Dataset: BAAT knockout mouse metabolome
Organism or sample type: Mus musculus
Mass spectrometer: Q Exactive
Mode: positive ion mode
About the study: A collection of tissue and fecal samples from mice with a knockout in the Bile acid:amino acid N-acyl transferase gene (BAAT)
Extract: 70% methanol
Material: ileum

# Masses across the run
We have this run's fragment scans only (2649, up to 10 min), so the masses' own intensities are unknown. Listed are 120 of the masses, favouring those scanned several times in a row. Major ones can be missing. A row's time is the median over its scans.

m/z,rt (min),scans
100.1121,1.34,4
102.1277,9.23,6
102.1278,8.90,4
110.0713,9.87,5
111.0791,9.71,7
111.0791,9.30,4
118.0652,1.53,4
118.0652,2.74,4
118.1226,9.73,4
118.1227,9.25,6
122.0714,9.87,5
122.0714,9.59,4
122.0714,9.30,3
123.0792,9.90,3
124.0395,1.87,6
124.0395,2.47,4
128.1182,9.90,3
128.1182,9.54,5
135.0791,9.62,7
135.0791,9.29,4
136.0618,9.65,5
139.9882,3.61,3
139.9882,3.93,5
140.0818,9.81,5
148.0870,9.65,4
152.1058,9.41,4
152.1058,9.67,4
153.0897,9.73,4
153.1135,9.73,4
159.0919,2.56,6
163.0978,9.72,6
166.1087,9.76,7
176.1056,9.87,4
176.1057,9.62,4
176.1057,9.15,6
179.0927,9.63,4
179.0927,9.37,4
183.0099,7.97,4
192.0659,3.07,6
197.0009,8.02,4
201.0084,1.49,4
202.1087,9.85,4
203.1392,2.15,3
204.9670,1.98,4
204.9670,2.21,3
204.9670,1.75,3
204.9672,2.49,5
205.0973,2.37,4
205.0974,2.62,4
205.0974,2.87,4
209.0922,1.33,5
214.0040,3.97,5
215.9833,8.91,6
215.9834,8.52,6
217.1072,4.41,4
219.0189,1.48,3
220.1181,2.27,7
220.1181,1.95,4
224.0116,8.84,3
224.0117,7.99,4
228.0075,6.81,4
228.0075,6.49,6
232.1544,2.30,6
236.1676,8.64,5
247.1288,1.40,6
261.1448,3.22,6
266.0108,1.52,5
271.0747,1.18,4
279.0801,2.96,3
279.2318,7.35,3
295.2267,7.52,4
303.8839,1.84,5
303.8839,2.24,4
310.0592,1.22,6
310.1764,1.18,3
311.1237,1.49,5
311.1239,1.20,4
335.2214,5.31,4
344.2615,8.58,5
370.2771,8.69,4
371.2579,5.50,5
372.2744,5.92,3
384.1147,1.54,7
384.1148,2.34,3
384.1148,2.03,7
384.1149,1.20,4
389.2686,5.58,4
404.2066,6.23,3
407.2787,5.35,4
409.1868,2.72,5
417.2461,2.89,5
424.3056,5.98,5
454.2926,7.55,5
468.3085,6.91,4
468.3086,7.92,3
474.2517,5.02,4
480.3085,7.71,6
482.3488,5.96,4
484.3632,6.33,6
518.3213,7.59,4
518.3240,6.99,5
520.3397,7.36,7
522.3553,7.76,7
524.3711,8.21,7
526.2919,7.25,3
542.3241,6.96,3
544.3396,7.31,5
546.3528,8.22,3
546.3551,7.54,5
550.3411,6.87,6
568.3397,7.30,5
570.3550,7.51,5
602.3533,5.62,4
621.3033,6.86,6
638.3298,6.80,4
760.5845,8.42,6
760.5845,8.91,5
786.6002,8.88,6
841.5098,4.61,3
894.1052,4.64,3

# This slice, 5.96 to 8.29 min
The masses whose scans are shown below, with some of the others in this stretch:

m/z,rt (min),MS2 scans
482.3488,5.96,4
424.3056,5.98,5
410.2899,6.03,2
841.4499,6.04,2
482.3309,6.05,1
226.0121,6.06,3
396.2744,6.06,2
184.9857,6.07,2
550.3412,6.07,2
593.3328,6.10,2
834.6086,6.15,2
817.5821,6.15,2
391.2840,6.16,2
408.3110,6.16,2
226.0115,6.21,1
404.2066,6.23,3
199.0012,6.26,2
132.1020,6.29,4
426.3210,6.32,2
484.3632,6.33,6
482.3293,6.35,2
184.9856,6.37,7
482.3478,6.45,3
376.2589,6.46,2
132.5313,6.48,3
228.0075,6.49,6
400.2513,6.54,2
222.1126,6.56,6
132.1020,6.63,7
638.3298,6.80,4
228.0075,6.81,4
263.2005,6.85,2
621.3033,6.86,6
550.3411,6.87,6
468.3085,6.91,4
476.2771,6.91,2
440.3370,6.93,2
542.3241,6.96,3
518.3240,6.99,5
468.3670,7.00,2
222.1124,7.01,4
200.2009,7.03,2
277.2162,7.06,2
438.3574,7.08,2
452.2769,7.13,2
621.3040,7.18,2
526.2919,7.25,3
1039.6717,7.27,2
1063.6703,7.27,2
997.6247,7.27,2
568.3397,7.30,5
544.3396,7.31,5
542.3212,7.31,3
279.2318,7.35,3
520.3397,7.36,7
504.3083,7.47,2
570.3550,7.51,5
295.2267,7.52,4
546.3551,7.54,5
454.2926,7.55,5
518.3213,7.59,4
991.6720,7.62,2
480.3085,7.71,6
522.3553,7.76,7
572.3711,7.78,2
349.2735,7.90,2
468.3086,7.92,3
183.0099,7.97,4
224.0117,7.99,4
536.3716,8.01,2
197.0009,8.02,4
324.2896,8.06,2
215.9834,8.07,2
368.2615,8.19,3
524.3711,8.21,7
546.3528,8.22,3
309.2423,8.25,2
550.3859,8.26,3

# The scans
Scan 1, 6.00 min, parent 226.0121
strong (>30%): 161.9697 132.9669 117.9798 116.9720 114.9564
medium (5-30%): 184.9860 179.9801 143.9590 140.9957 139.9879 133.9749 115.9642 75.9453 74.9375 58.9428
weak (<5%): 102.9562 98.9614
Reads as inorganic or metal-containing ion. Confidence 0.80.

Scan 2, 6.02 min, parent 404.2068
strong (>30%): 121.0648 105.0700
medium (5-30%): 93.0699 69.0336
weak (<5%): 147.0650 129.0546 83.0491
Likely formula C22H26O6 ([M+NH4]+, ion C22H30NO6+). Confidence 0.97.
Assigned peaks: 147.0650: C6H11O4+ | 129.0546: C6H9O3+ | 121.0648: C8H9O+ | 105.0700: C8H9+ | 93.0699: C7H9+ | 83.0491: C5H7O+ | 69.0336: C4H5O+
Ranked candidates for C22H26O6 [M+NH4]+: Cc1ccc(C2OC3COC(c4ccc(C)cc4)OC3C(C(O)CO)O2)cc1, p=47% | Cc1ccc(C2OCC(C(O)C(O)C3COC(c4ccc(C)cc4)O3)O2)cc1, p=9% | Cc1ccccc1C1OC2COC(c3ccccc3C)OC2C(C(O)CO)O1, p=4% | Cc1ccc(C2OCC(C3OC(c4ccc(C)cc4)OC3C(O)CO)O2)cc1, p=3% | none of these, p=37%

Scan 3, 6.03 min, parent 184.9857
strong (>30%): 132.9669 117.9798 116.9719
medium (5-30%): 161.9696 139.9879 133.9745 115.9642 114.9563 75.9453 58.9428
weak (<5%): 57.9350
Reads as inorganic or metal-containing ion. Confidence 0.80.

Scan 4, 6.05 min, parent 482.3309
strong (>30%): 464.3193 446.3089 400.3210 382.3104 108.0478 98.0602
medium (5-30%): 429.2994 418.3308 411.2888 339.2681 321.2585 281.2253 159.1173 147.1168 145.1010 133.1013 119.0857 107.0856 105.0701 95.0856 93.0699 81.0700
Likely formula C27H47NO4S ([M+H]+, ion C27H48NO4S+). Confidence 0.95. Likely class: Steroids and steroid derivatives.
Assigned peaks: 464.3193: C27H46NO3S+ | 446.3089: C27H44NO2S+ | 418.3308: C26H44NO3+ | 400.3210: C26H42NO2+ | 382.3104: C26H40NO+ | 339.2681: C24H35O+ | 321.2585: C24H33+ | 159.1173: C12H15+ | 147.1168: C11H15+ | 145.1010: C11H13+ | 133.1013: C10H13+ | 119.0857: C9H11+ | 108.0478: C3H10NOS+ | 107.0856: C8H11+ | 105.0701: C8H9+ | 98.0602: C5H8NO+ | 95.0856: C7H11+ | 93.0699: C7H9+ | 81.0700: C6H9+
Ranked candidates for C27H47NO4S [M+H]+: CC(CCC(=O)NCCS(C)=O)C1CCC2C3C(O)CC4CC(O)CCC4(C)C3CCC12C, p=27% | CC(CCC(=O)NCCS(C)=O)C1CCC2C3CCC4CC(O)CCC4(C)C3CC(O)C12C, p=11% | CC(CCC(=O)NCCS(C)=O)C1CCC2C3CC(O)C4CC(O)CCC4(C)C3CCC12C (in silico), p=6% | none of these, p=56%

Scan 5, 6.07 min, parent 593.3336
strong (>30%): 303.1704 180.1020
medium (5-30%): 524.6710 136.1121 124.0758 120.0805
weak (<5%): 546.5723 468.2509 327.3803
Tentatively Urobilinogen, CCC1=C(C)C(Cc2[nH]c(Cc3[nH]c(CC4NC(=O)C(C)=C4CC)c(C)c3CCC(=O)O)c(CCC(=O)O)c2C)NC1=O (C33H44N4O6, [M+H]+). Confidence 0.69. Likely class: Tetrapyrroles and derivatives.
Assigned peaks: 303.1704: C17H23N2O3+ | 180.1020: C10H14NO2+ | 136.1121: C9H14N+ | 124.0758: C7H10NO+ | 120.0805: C8H10N+
Ranked candidates for C33H44N4O6 [M+H]+: Urobilinogen, CCC1=C(C)C(Cc2[nH]c(Cc3[nH]c(CC4NC(=O)C(C)=C4CC)c(C)c3CCC(=O)O)c(CCC(=O)O)c2C)NC1=O, p=69% | CCC1=C(C)C(Cc2[nH]c(Cc3[nH]c(CC4NC(=O)C(CC)=C4C)c(C)c3CCC(=O)O)c(CCC(=O)O)c2C)NC1=O, p=6% | none of these, p=25%

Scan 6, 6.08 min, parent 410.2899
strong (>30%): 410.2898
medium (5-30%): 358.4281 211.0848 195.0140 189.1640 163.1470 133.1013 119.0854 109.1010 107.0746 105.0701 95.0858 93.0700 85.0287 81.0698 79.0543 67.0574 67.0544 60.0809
Likely formula C23H39NO5 ([M+H]+, ion C23H40NO5+). Confidence 0.75.
Assigned peaks: 410.2898: C23H40NO5+ precursor | 211.0848: C10H13NO4+• | 189.1640: C14H21+ | 133.1013: C10H13+ | 119.0854: C9H11+ | 109.1010: C8H13+ | 105.0701: C8H9+ | 95.0858: C7H11+ | 93.0700: C7H9+ | 85.0287: C4H5O2+ | 81.0698: C6H9+ | 79.0543: C6H7+ | 67.0544: C5H7+ | 60.0809: C3H10N+

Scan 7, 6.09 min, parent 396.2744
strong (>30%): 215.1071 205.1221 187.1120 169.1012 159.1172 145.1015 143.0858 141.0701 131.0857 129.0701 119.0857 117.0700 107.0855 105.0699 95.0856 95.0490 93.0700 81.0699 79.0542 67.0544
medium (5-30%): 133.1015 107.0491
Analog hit: 2(3H)-Furanone, 5-[4-[1-(acetyloxy)-4-oxo-5-[(2Z)-2-penten-1-yl]-2-cyclopenten-1-yl]butyl]dihydro- | CCC=CCC1C(=O)C=CC1(CCCCC1CCC(=O)O1)OC(C)=O | [M+NH4]+ | delta +30.0470 | +C2H6. Ion C22H38NO5+, neutral C22H34O5. The formula is firmer than the structure.
Assigned peaks: 187.1120: C13H15O+ | 169.1012: C13H13+ | 159.1172: C12H15+ | 145.1015: C11H13+ | 143.0858: C11H11+ | 141.0701: C11H9+ | 133.1015: C10H13+ | 131.0857: C10H11+ | 129.0701: C10H9+ | 119.0857: C9H11+ | 117.0700: C9H9+ | 107.0855: C8H11+ | 107.0491: C7H7O+ | 105.0699: C8H9+ | 95.0856: C7H11+ | 95.0490: C6H7O+ | 93.0700: C7H9+ | 81.0699: C6H9+ | 79.0542: C6H7+ | 67.0544: C5H7+

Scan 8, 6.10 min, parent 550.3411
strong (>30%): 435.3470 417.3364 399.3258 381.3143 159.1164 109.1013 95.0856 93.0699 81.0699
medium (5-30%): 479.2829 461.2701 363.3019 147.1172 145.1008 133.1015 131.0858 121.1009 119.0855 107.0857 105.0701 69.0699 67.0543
Composition C27H52NO8S+; not identified further. Confidence 0.99. Likely class: Steroids and steroid derivatives.
Assigned peaks: 479.2829: C27H43O5S+ | 159.1164: C12H15+ | 147.1172: C11H15+ | 145.1008: C11H13+ | 133.1015: C10H13+ | 131.0858: C10H11+ | 121.1009: C9H13+ | 119.0855: C9H11+ | 109.1013: C8H13+ | 107.0857: C8H11+ | 105.0701: C8H9+ | 95.0856: C7H11+ | 93.0699: C7H9+ | 81.0699: C6H9+ | 69.0699: C5H9+ | 67.0543: C5H7+

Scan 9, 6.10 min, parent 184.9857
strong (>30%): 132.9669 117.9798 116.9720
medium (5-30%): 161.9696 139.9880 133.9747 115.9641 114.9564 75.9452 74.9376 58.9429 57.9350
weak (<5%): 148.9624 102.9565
Reads as inorganic or metal-containing ion. Confidence 0.80.

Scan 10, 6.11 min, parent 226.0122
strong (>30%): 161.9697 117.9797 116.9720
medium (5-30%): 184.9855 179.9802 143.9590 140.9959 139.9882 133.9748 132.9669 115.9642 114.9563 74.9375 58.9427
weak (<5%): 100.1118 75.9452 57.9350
Reads as inorganic or metal-containing ion. Confidence 0.80.

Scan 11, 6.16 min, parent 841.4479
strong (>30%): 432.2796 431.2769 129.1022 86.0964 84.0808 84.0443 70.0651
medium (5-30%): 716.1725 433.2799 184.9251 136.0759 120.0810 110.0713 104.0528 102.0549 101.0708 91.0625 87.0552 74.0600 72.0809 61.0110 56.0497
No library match. Formula: undetermined. By mass alone: 136.0759 C8H10NO+, 129.1022 C6H13N2O+, 120.0810 C8H10N+, 110.0713 C5H8N3+, 102.0549 C4H8NO2+, 101.0708 C4H9N2O+, 87.0552 C3H7N2O+, 86.0964 C5H12N+, 84.0808 C5H10N+, 84.0443 C4H6NO+, 74.0600 C3H8NO+, 72.0809 C4H10N+, 70.0651 C4H8N+, 56.0497 C3H6N+. Often a marker: 120.0810 (phenylalanine immonium), 86.0964 (leucine or isoleucine immonium), 84.0808 (lysine or pipecolate immonium); isomers are possible.

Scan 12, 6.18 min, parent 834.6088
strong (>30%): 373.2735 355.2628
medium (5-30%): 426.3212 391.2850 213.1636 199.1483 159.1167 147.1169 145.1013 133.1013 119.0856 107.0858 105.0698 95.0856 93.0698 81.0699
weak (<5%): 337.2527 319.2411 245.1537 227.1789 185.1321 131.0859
Tentatively cholic acid, CC(CCC(=O)O)C1CCC2C3C(O)CC4CC(O)CCC4(C)C3CC(O)C12C (C24H40O5, [2M+NH4]+). Confidence 0.53. Likely class: Steroids and steroid derivatives. Another ion of the same compound would help confirm this.
Assigned peaks: 426.3212: C24H44NO5+ | 391.2850: C24H39O4+ | 373.2735: C24H37O3+ | 355.2628: C24H35O2+ | 337.2527: C24H33O+ | 319.2411: C24H31+ | 245.1537: C16H21O2+ | 227.1789: C17H23+ | 213.1636: C16H21+ | 199.1483: C15H19+ | 185.1321: C14H17+ | 159.1167: C12H15+ | 147.1169: C11H15+ | 145.1013: C11H13+ | 133.1013: C10H13+ | 131.0859: C10H11+ | 119.0856: C9H11+ | 107.0858: C8H11+ | 105.0698: C8H9+ | 95.0856: C7H11+ | 93.0698: C7H9+ | 81.0699: C6H9+

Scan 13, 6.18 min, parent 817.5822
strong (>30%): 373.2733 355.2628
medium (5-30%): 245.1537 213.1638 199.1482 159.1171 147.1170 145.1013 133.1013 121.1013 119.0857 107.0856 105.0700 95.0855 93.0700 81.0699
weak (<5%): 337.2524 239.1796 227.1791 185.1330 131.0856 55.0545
Comes out with scan 12, and the two masses fit one molecule, C24H40O5, as [2M+NH4]+ there and [2M+H]+ here. The ion is then C48H81O10+.
Assigned peaks: 373.2733: C24H37O3+ | 355.2628: C24H35O2+ | 337.2524: C24H33O+ | 245.1537: C16H21O2+ | 239.1796: C18H23+ | 227.1791: C17H23+ | 213.1638: C16H21+ | 199.1482: C15H19+ | 185.1330: C14H17+ | 159.1171: C12H15+ | 147.1170: C11H15+ | 145.1013: C11H13+ | 133.1013: C10H13+ | 131.0856: C10H11+ | 121.1013: C9H13+ | 119.0857: C9H11+ | 107.0856: C8H11+ | 105.0700: C8H9+ | 95.0855: C7H11+ | 93.0700: C7H9+ | 81.0699: C6H9+ | 55.0545: C4H7+

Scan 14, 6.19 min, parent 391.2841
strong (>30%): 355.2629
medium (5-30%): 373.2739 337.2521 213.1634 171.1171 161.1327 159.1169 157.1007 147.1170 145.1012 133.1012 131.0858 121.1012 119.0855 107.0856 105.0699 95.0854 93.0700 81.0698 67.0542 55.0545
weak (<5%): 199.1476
Comes out with scan 12, and the two masses fit one molecule, C24H40O5, as [2M+NH4]+ there and [M+H-H2O]+ here. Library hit: cholic acid; C24H40O5; [M+H-H2O]+; C1(O)CCC2(C)C(C1)CC(O)C1C2CC(O)C2(C)C(C(C)CCC(=O)O)CCC12. Class: Lipids and lipid-like molecules / Steroids and steroid derivatives.
Assigned peaks: 373.2739: C24H37O3+ | 355.2629: C24H35O2+ | 337.2521: C24H33O+ | 213.1634: C16H21+ | 199.1476: C15H19+ | 171.1171: C13H15+ | 161.1327: C12H17+ | 159.1169: C12H15+ | 157.1007: C12H13+ | 147.1170: C11H15+ | 145.1012: C11H13+ | 133.1012: C10H13+ | 131.0858: C10H11+ | 121.1012: C9H13+ | 119.0855: C9H11+ | 107.0856: C8H11+ | 105.0699: C8H9+ | 95.0854: C7H11+ | 93.0700: C7H9+ | 81.0698: C6H9+ | 67.0542: C5H7+ | 55.0545: C4H7+

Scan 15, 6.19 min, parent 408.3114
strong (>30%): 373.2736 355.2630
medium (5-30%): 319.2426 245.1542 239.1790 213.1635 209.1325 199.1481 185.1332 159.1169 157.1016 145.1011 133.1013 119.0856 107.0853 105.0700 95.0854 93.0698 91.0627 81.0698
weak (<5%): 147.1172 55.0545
Composition C24H42NO4+; not identified further. Confidence 1.00. Likely class: Steroids and steroid derivatives.
Assigned peaks: 373.2736: C24H37O3+ | 355.2630: C24H35O2+ | 319.2426: C24H31+ | 213.1635: C16H21+ | 209.1325: C16H17+ | 199.1481: C15H19+ | 185.1332: C14H17+ | 159.1169: C12H15+ | 157.1016: C12H13+ | 147.1172: C11H15+ | 145.1011: C11H13+ | 133.1013: C10H13+ | 119.0856: C9H11+ | 107.0853: C8H11+ | 105.0700: C8H9+ | 95.0854: C7H11+ | 93.0698: C7H9+ | 81.0698: C6H9+ | 55.0545: C4H7+
Ranked candidates for C24H38O4 [M+NH4]+: Apocholic acid, CC(CCC(=O)O)C1CCC2=C3CCC4CC(O)CCC4(C)C3CC(O)C21C, p=37% | 7alpha-hydroxy-3-oxo-5beta-cholan-24-oate, CC(CCC(=O)O)C1CCC2C3C(O)CC4CC(=O)CCC4(C)C3CCC12C, p=7% | none of these, p=56%

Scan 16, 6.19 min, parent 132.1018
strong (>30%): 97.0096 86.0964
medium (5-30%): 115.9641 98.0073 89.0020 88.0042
Likely formula C6H13NO2 ([M+H]+, ion C6H14NO2+). Confidence 1.00. Likely class: Carboxylic acids and derivatives.
Assigned peaks: 86.0964: C5H12N+
Ranked candidates for C6H13NO2 [M+H]+: Leucine, CC(C)CC(N)C(=O)O, p=13% | Isoleucine, CCC(C)C(N)C(=O)O, p=6% | Norleucine, CCCCC(N)C(=O)O, p=4% | none of these, p=77%

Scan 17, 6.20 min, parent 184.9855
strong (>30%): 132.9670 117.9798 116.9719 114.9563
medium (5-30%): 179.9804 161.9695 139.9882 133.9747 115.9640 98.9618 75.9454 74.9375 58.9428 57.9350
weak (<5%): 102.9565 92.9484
Reads as inorganic or metal-containing ion. Confidence 0.80.

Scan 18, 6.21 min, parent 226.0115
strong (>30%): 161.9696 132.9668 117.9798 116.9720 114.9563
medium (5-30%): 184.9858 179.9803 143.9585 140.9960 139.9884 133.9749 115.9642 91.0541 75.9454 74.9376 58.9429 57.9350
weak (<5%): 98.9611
Reads as inorganic or metal-containing ion. Confidence 0.80.

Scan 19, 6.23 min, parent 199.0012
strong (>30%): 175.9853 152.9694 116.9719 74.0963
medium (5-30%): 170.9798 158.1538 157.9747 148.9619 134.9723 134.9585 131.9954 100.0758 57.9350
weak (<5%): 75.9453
Reads as inorganic or metal-containing ion. Confidence 0.80.

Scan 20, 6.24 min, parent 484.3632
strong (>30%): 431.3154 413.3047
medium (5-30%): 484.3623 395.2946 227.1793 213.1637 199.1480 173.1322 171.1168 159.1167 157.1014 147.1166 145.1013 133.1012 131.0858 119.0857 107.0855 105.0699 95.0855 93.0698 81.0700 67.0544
Composition C27H50NO6+; not identified further. Confidence 1.00. Likely class: Steroids and steroid derivatives.
Assigned peaks: 484.3623: C27H50NO6+ precursor | 431.3154: C27H43O4+ | 413.3047: C27H41O3+ | 395.2946: C27H39O2+ | 227.1793: C17H23+ | 213.1637: C16H21+ | 199.1480: C15H19+ | 173.1322: C13H17+ | 171.1168: C13H15+ | 159.1167: C12H15+ | 157.1014: C12H13+ | 147.1166: C11H15+ | 145.1013: C11H13+ | 133.1012: C10H13+ | 131.0858: C10H11+ | 119.0857: C9H11+ | 107.0855: C8H11+ | 105.0699: C8H9+ | 95.0855: C7H11+ | 93.0698: C7H9+ | 81.0700: C6H9+ | 67.0544: C5H7+

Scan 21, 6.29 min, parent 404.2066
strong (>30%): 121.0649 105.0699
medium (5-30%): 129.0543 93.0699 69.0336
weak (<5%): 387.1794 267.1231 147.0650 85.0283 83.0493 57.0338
Likely formula C22H26O6 ([M+NH4]+, ion C22H30NO6+). Confidence 0.97.
Assigned peaks: 387.1794: C22H27O6+ | 267.1231: C14H19O5+ | 147.0650: C6H11O4+ | 129.0543: C6H9O3+ | 121.0649: C8H9O+ | 105.0699: C8H9+ | 93.0699: C7H9+ | 85.0283: C4H5O2+ | 83.0493: C5H7O+ | 69.0336: C4H5O+ | 57.0338: C3H5O+
Ranked candidates for C22H26O6 [M+NH4]+: Cc1ccc(C2OC3COC(c4ccc(C)cc4)OC3C(C(O)CO)O2)cc1, p=47% | Cc1ccc(C2OCC(C(O)C(O)C3COC(c4ccc(C)cc4)O3)O2)cc1, p=9% | Cc1ccccc1C1OC2COC(c3ccccc3C)OC2C(C(O)CO)O1, p=4% | Cc1ccc(C2OCC(C3OC(c4ccc(C)cc4)OC3C(O)CO)O2)cc1, p=3% | none of these, p=37%

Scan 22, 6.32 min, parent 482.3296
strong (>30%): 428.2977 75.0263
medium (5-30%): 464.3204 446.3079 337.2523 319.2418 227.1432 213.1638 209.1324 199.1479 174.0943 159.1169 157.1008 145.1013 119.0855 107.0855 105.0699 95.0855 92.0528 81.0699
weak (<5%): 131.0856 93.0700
Composition C27H48NO4S+; not identified further. Confidence 1.00. Likely class: Steroids and steroid derivatives.
Assigned peaks: 464.3204: C27H46NO3S+ | 446.3079: C27H44NO2S+ | 428.2977: C27H42NOS+ | 337.2523: C24H33O+ | 319.2418: C24H31+ | 227.1432: C16H19O+ | 213.1638: C16H21+ | 209.1324: C16H17+ | 199.1479: C15H19+ | 174.0943: C8H16NOS+ | 159.1169: C12H15+ | 157.1008: C12H13+ | 145.1013: C11H13+ | 131.0856: C10H11+ | 119.0855: C9H11+ | 107.0855: C8H11+ | 105.0699: C8H9+ | 95.0855: C7H11+ | 93.0700: C7H9+ | 92.0528: C3H10NS+ | 81.0699: C6H9+ | 75.0263: C3H7S+

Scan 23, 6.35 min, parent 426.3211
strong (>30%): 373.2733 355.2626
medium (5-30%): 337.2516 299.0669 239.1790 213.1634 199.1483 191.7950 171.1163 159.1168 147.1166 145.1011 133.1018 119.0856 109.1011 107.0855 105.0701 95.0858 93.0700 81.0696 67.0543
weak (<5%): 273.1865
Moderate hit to cholic acid, CC(CCC(=O)O)C1CCC2C3C(O)CC4CC(O)CCC4(C)C3CC(O)C12C; C24H40O5 as [M+NH4]+. The formula is firmer than the structure. Compound class: Lipids and lipid-like molecules / Steroids and steroid derivatives.
Assigned peaks: 373.2733: C24H37O3+ | 355.2626: C24H35O2+ | 337.2516: C24H33O+ | 213.1634: C16H21+ | 199.1483: C15H19+ | 171.1163: C13H15+ | 159.1168: C12H15+ | 147.1166: C11H15+ | 145.1011: C11H13+ | 133.1018: C10H13+ | 119.0856: C9H11+ | 109.1011: C8H13+ | 107.0855: C8H11+ | 105.0701: C8H9+ | 95.0858: C7H11+ | 93.0700: C7H9+ | 81.0696: C6H9+ | 67.0543: C5H7+

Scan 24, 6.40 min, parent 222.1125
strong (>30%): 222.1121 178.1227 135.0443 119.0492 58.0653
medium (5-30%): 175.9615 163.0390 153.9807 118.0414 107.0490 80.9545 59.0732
Composition C12H16NO3+; not identified further. Confidence 1.00.
Assigned peaks: 222.1121: C12H16NO3+ precursor | 178.1227: C11H16NO+ | 163.0390: C9H7O3+ | 135.0443: C8H7O2+ | 119.0492: C8H7O+ | 118.0414: C8H6O+• | 107.0490: C7H7O+ | 58.0653: C3H8N+

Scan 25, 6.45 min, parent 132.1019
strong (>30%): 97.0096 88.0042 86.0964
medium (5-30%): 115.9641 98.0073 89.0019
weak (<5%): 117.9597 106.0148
Likely formula C6H13NO2 ([M+H]+, ion C6H14NO2+). Confidence 1.00. Likely class: Carboxylic acids and derivatives.
Assigned peaks: 86.0964: C5H12N+
Ranked candidates for C6H13NO2 [M+H]+: Leucine, CC(C)CC(N)C(=O)O, p=13% | Isoleucine, CCC(C)C(N)C(=O)O, p=6% | Norleucine, CCCCC(N)C(=O)O, p=4% | none of these, p=77%

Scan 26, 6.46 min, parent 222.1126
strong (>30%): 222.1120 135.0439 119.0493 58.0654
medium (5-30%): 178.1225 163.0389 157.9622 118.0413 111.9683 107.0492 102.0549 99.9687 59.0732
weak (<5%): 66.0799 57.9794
Composition C12H16NO3+; not identified further. Confidence 1.00.
Assigned peaks: 222.1120: C12H16NO3+ precursor | 178.1225: C11H16NO+ | 163.0389: C9H7O3+ | 135.0439: C8H7O2+ | 119.0493: C8H7O+ | 118.0413: C8H6O+• | 107.0492: C7H7O+ | 102.0549: C4H8NO2+ | 58.0654: C3H8N+

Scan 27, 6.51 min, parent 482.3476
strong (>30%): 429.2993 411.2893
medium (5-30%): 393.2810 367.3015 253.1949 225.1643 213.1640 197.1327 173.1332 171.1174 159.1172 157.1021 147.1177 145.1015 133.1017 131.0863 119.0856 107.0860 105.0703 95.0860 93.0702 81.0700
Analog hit: trihydroxycholestanoic acid | CC(CCCC(C)C1CCC2C3C(O)CC4CC(O)CCC4(C)C3CC(O)C12C)C(=O)O | [M+NH4]+ | delta +13.9793 | +O -H2. That gives C27H44O6 ([M+NH4]+). Most simply CH2 oxidized to a carbonyl, position undetermined. The scaffold is a hypothesis.
Assigned peaks: 429.2993: C27H41O4+ | 411.2893: C27H39O3+ | 253.1949: C19H25+ | 225.1643: C17H21+ | 213.1640: C16H21+ | 197.1327: C15H17+ | 173.1332: C13H17+ | 171.1174: C13H15+ | 159.1172: C12H15+ | 157.1021: C12H13+ | 147.1177: C11H15+ | 145.1015: C11H13+ | 133.1017: C10H13+ | 131.0863: C10H11+ | 119.0856: C9H11+ | 107.0860: C8H11+ | 105.0703: C8H9+ | 95.0860: C7H11+ | 93.0702: C7H9+ | 81.0700: C6H9+

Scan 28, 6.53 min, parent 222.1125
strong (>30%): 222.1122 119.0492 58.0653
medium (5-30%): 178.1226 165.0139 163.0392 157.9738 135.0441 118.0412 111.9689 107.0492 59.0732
Composition C12H16NO3+; not identified further. Confidence 1.00.
Assigned peaks: 222.1122: C12H16NO3+ precursor | 178.1226: C11H16NO+ | 163.0392: C9H7O3+ | 135.0441: C8H7O2+ | 119.0492: C8H7O+ | 118.0412: C8H6O+• | 107.0492: C7H7O+ | 58.0653: C3H8N+

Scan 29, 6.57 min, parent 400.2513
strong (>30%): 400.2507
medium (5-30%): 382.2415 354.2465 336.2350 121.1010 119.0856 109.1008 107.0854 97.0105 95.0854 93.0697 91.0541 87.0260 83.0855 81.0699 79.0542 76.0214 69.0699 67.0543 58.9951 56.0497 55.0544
Composition C21H38NO4S+; not identified further. Confidence 0.98.
Assigned peaks: 400.2507: C21H38NO4S+ precursor | 382.2415: C21H36NO3S+ | 354.2465: C20H36NO2S+ | 336.2350: C20H34NOS+ | 121.1010: C9H13+ | 119.0856: C9H11+ | 109.1008: C8H13+ | 107.0854: C8H11+ | 97.0105: C5H5S+ | 95.0854: C7H11+ | 93.0697: C7H9+ | 91.0541: C7H7+ | 87.0260: C4H7S+ | 83.0855: C6H11+ | 81.0699: C6H9+ | 79.0542: C6H7+ | 76.0214: C2H6NS+ | 69.0699: C5H9+ | 67.0543: C5H7+ | 58.9951: C2H3S+ | 56.0497: C3H6N+ | 55.0544: C4H7+

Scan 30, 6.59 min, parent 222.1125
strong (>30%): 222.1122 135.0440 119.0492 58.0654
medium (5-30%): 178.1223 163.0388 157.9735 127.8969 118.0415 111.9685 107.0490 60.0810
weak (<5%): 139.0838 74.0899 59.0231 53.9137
Composition C12H16NO3+; not identified further. Confidence 1.00.
Assigned peaks: 222.1122: C12H16NO3+ precursor | 178.1223: C11H16NO+ | 163.0388: C9H7O3+ | 135.0440: C8H7O2+ | 119.0492: C8H7O+ | 118.0415: C8H6O+• | 107.0490: C7H7O+ | 60.0810: C3H10N+ | 58.0654: C3H8N+

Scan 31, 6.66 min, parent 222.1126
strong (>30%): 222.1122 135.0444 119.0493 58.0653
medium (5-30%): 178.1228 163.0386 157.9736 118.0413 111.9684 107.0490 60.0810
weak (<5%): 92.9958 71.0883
Composition C12H16NO3+; not identified further. Confidence 1.00.
Assigned peaks: 222.1122: C12H16NO3+ precursor | 178.1228: C11H16NO+ | 163.0386: C9H7O3+ | 135.0444: C8H7O2+ | 119.0493: C8H7O+ | 118.0413: C8H6O+• | 107.0490: C7H7O+ | 60.0810: C3H10N+ | 58.0653: C3H8N+

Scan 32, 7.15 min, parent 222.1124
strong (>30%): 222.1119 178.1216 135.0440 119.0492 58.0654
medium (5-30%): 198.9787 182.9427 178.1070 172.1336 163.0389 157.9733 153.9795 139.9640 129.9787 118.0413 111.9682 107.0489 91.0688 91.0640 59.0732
Composition C12H16NO3+; not identified further. This scan alone may not settle the call. Confidence 0.98.
Assigned peaks: 222.1119: C12H16NO3+ precursor | 163.0389: C9H7O3+ | 135.0440: C8H7O2+ | 119.0492: C8H7O+ | 118.0413: C8H6O+• | 107.0489: C7H7O+ | 58.0654: C3H8N+

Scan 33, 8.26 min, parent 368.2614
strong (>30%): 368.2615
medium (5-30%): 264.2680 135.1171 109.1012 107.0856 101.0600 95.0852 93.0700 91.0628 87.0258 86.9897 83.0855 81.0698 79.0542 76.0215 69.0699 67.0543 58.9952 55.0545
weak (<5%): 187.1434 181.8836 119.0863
Likely formula C21H37NO2S ([M+H]+, ion C21H38NO2S+). Confidence 0.78. Likely class: Carboxylic acids and derivatives.
Assigned peaks: 368.2615: C21H38NO2S+ precursor | 264.2680: C18H34N+ | 135.1171: C10H15+ | 119.0863: C9H11+ | 109.1012: C8H13+ | 107.0856: C8H11+ | 101.0600: C5H9O2+ | 95.0852: C7H11+ | 93.0700: C7H9+ | 87.0258: C4H7S+ | 86.9897: C3H3OS+ | 83.0855: C6H11+ | 81.0698: C6H9+ | 79.0542: C6H7+ | 76.0215: C2H6NS+ | 69.0699: C5H9+ | 67.0543: C5H7+ | 58.9952: C2H3S+ | 55.0545: C4H7+
Ranked candidates for C21H37NO2S [M+H]+: CCCCCC=CCC=CCCCCCCCC1NC(C(=O)O)CS1 (in silico), p=22% | none of these, p=78%

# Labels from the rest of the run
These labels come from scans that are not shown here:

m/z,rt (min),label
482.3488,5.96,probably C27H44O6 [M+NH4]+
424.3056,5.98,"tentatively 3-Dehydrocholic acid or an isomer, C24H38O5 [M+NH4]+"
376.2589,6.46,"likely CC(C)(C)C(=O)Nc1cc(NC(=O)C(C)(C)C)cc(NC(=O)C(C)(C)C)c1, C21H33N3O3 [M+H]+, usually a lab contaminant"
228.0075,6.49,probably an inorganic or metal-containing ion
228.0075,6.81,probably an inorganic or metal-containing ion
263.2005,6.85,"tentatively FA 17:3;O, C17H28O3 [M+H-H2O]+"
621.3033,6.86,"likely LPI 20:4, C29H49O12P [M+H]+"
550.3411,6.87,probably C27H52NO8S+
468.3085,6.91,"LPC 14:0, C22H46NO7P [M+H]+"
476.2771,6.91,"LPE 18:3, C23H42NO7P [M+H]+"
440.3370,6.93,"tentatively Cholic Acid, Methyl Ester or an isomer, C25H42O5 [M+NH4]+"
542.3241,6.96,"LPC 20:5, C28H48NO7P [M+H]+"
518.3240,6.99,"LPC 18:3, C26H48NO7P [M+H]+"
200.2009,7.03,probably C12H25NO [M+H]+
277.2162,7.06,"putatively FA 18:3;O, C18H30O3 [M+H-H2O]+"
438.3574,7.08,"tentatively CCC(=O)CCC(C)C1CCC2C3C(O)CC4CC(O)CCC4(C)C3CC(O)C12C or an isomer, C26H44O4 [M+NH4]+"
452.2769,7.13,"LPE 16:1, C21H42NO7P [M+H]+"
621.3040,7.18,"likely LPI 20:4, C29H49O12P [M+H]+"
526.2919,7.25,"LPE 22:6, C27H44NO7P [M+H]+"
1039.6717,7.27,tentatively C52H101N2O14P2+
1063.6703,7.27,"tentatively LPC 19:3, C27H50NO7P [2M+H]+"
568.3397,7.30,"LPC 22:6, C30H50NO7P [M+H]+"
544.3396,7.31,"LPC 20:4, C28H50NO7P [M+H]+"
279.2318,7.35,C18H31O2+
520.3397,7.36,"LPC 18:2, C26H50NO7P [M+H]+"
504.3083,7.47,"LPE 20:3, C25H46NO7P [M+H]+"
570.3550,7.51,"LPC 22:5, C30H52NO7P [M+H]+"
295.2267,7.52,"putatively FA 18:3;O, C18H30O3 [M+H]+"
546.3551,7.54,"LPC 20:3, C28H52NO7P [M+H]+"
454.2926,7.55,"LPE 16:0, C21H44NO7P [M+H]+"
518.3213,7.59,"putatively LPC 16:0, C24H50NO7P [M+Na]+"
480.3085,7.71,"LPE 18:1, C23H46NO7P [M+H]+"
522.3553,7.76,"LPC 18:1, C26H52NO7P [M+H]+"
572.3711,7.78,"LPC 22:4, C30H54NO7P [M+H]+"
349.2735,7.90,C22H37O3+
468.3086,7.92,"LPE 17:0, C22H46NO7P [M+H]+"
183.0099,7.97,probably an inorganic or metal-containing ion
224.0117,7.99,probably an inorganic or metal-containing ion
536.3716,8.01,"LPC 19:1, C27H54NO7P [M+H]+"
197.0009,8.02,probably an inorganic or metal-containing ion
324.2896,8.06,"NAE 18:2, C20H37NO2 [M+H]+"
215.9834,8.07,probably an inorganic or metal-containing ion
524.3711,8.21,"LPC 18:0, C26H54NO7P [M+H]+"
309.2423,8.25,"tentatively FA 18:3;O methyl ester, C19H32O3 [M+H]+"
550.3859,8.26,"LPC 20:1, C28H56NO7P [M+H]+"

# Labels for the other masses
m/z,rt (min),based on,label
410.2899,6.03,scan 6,probably C23H39NO5 [M+H]+
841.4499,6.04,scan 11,unknown
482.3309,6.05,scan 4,probably C27H47NO4S [M+H]+
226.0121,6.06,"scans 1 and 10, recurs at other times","probably an inorganic or metal-containing ion (perhaps background, or a peak's tail)"
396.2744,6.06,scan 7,probably C22H34O5 [M+NH4]+
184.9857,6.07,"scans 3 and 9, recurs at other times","probably an inorganic or metal-containing ion (perhaps background, or a peak's tail)"
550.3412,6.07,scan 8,C27H52NO8S+
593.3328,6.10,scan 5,"tentatively Urobilinogen, C33H44N4O6 [M+H]+"
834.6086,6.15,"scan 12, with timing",probably [2M+NH4]+ of the molecule that gives 391.2840 (putatively cholic acid)
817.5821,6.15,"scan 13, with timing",probably [2M+H]+ of the molecule that gives 391.2840 (putatively cholic acid)
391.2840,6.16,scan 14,"putatively cholic acid, C24H40O5 [M+H-H2O]+"
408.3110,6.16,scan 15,C24H42NO4+
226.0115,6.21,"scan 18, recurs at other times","probably an inorganic or metal-containing ion (perhaps background, or a peak's tail)"
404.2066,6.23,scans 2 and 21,probably C22H26O6 [M+NH4]+
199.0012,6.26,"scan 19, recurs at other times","probably an inorganic or metal-containing ion (perhaps background, or a peak's tail)"
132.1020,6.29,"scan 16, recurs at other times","probably C6H13NO2 [M+H]+ (perhaps background, or a peak's tail)"
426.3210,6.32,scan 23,"tentatively cholic acid or an isomer, C24H40O5 [M+NH4]+"
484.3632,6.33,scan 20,C27H50NO6+
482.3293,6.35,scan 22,C27H48NO4S+
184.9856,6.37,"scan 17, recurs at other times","probably an inorganic or metal-containing ion (perhaps background, or a peak's tail)"
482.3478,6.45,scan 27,probably C27H44O6 [M+NH4]+
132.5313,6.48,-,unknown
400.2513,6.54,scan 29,C21H38NO4S+
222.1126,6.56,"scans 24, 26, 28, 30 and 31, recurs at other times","C12H16NO3+ (perhaps background, or a peak's tail)"
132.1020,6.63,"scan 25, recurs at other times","probably C6H13NO2 [M+H]+ (perhaps background, or a peak's tail)"
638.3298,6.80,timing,probably [M+NH4]+ of the molecule that gives 621.3033 (likely LPI 20:4)
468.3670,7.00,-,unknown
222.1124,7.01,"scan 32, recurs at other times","probably C12H16NO3+ (perhaps background, or a peak's tail)"
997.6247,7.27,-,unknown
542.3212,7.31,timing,probably [M+Na]+ of the molecule that gives 520.3397 (LPC 18:2)
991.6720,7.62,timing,probably [2M+H]+ of the molecule that gives 518.3213 (putatively LPC 16:0)
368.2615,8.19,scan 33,probably C21H37NO2S [M+H]+
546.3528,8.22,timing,probably [M+Na]+ of the molecule that gives 524.3711 (LPC 18:0)

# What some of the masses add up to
- At 6.16 min, 3 masses probably come from one molecule, putatively cholic acid (C24H40O5): 391.2840 [M+H-H2O]+, 817.5821 [2M+H]+ and 834.6086 [2M+NH4]+.
- At 6.86 min, 2 masses probably come from one molecule, likely LPI 20:4 (C29H49O12P): 621.3033 [M+H]+ and 638.3298 [M+NH4]+.
- At 7.36 min, 2 masses probably come from one molecule, LPC 18:2 (C26H50NO7P): 520.3397 [M+H]+ and 542.3212 [M+Na]+.
- At 7.59 min, 2 masses probably come from one molecule, putatively LPC 16:0 (C24H50NO7P): 518.3213 [M+Na]+ and 991.6720 [2M+H]+.
- At 8.21 min, 2 masses probably come from one molecule, LPC 18:0 (C26H54NO7P): 524.3711 [M+H]+ and 546.3528 [M+Na]+.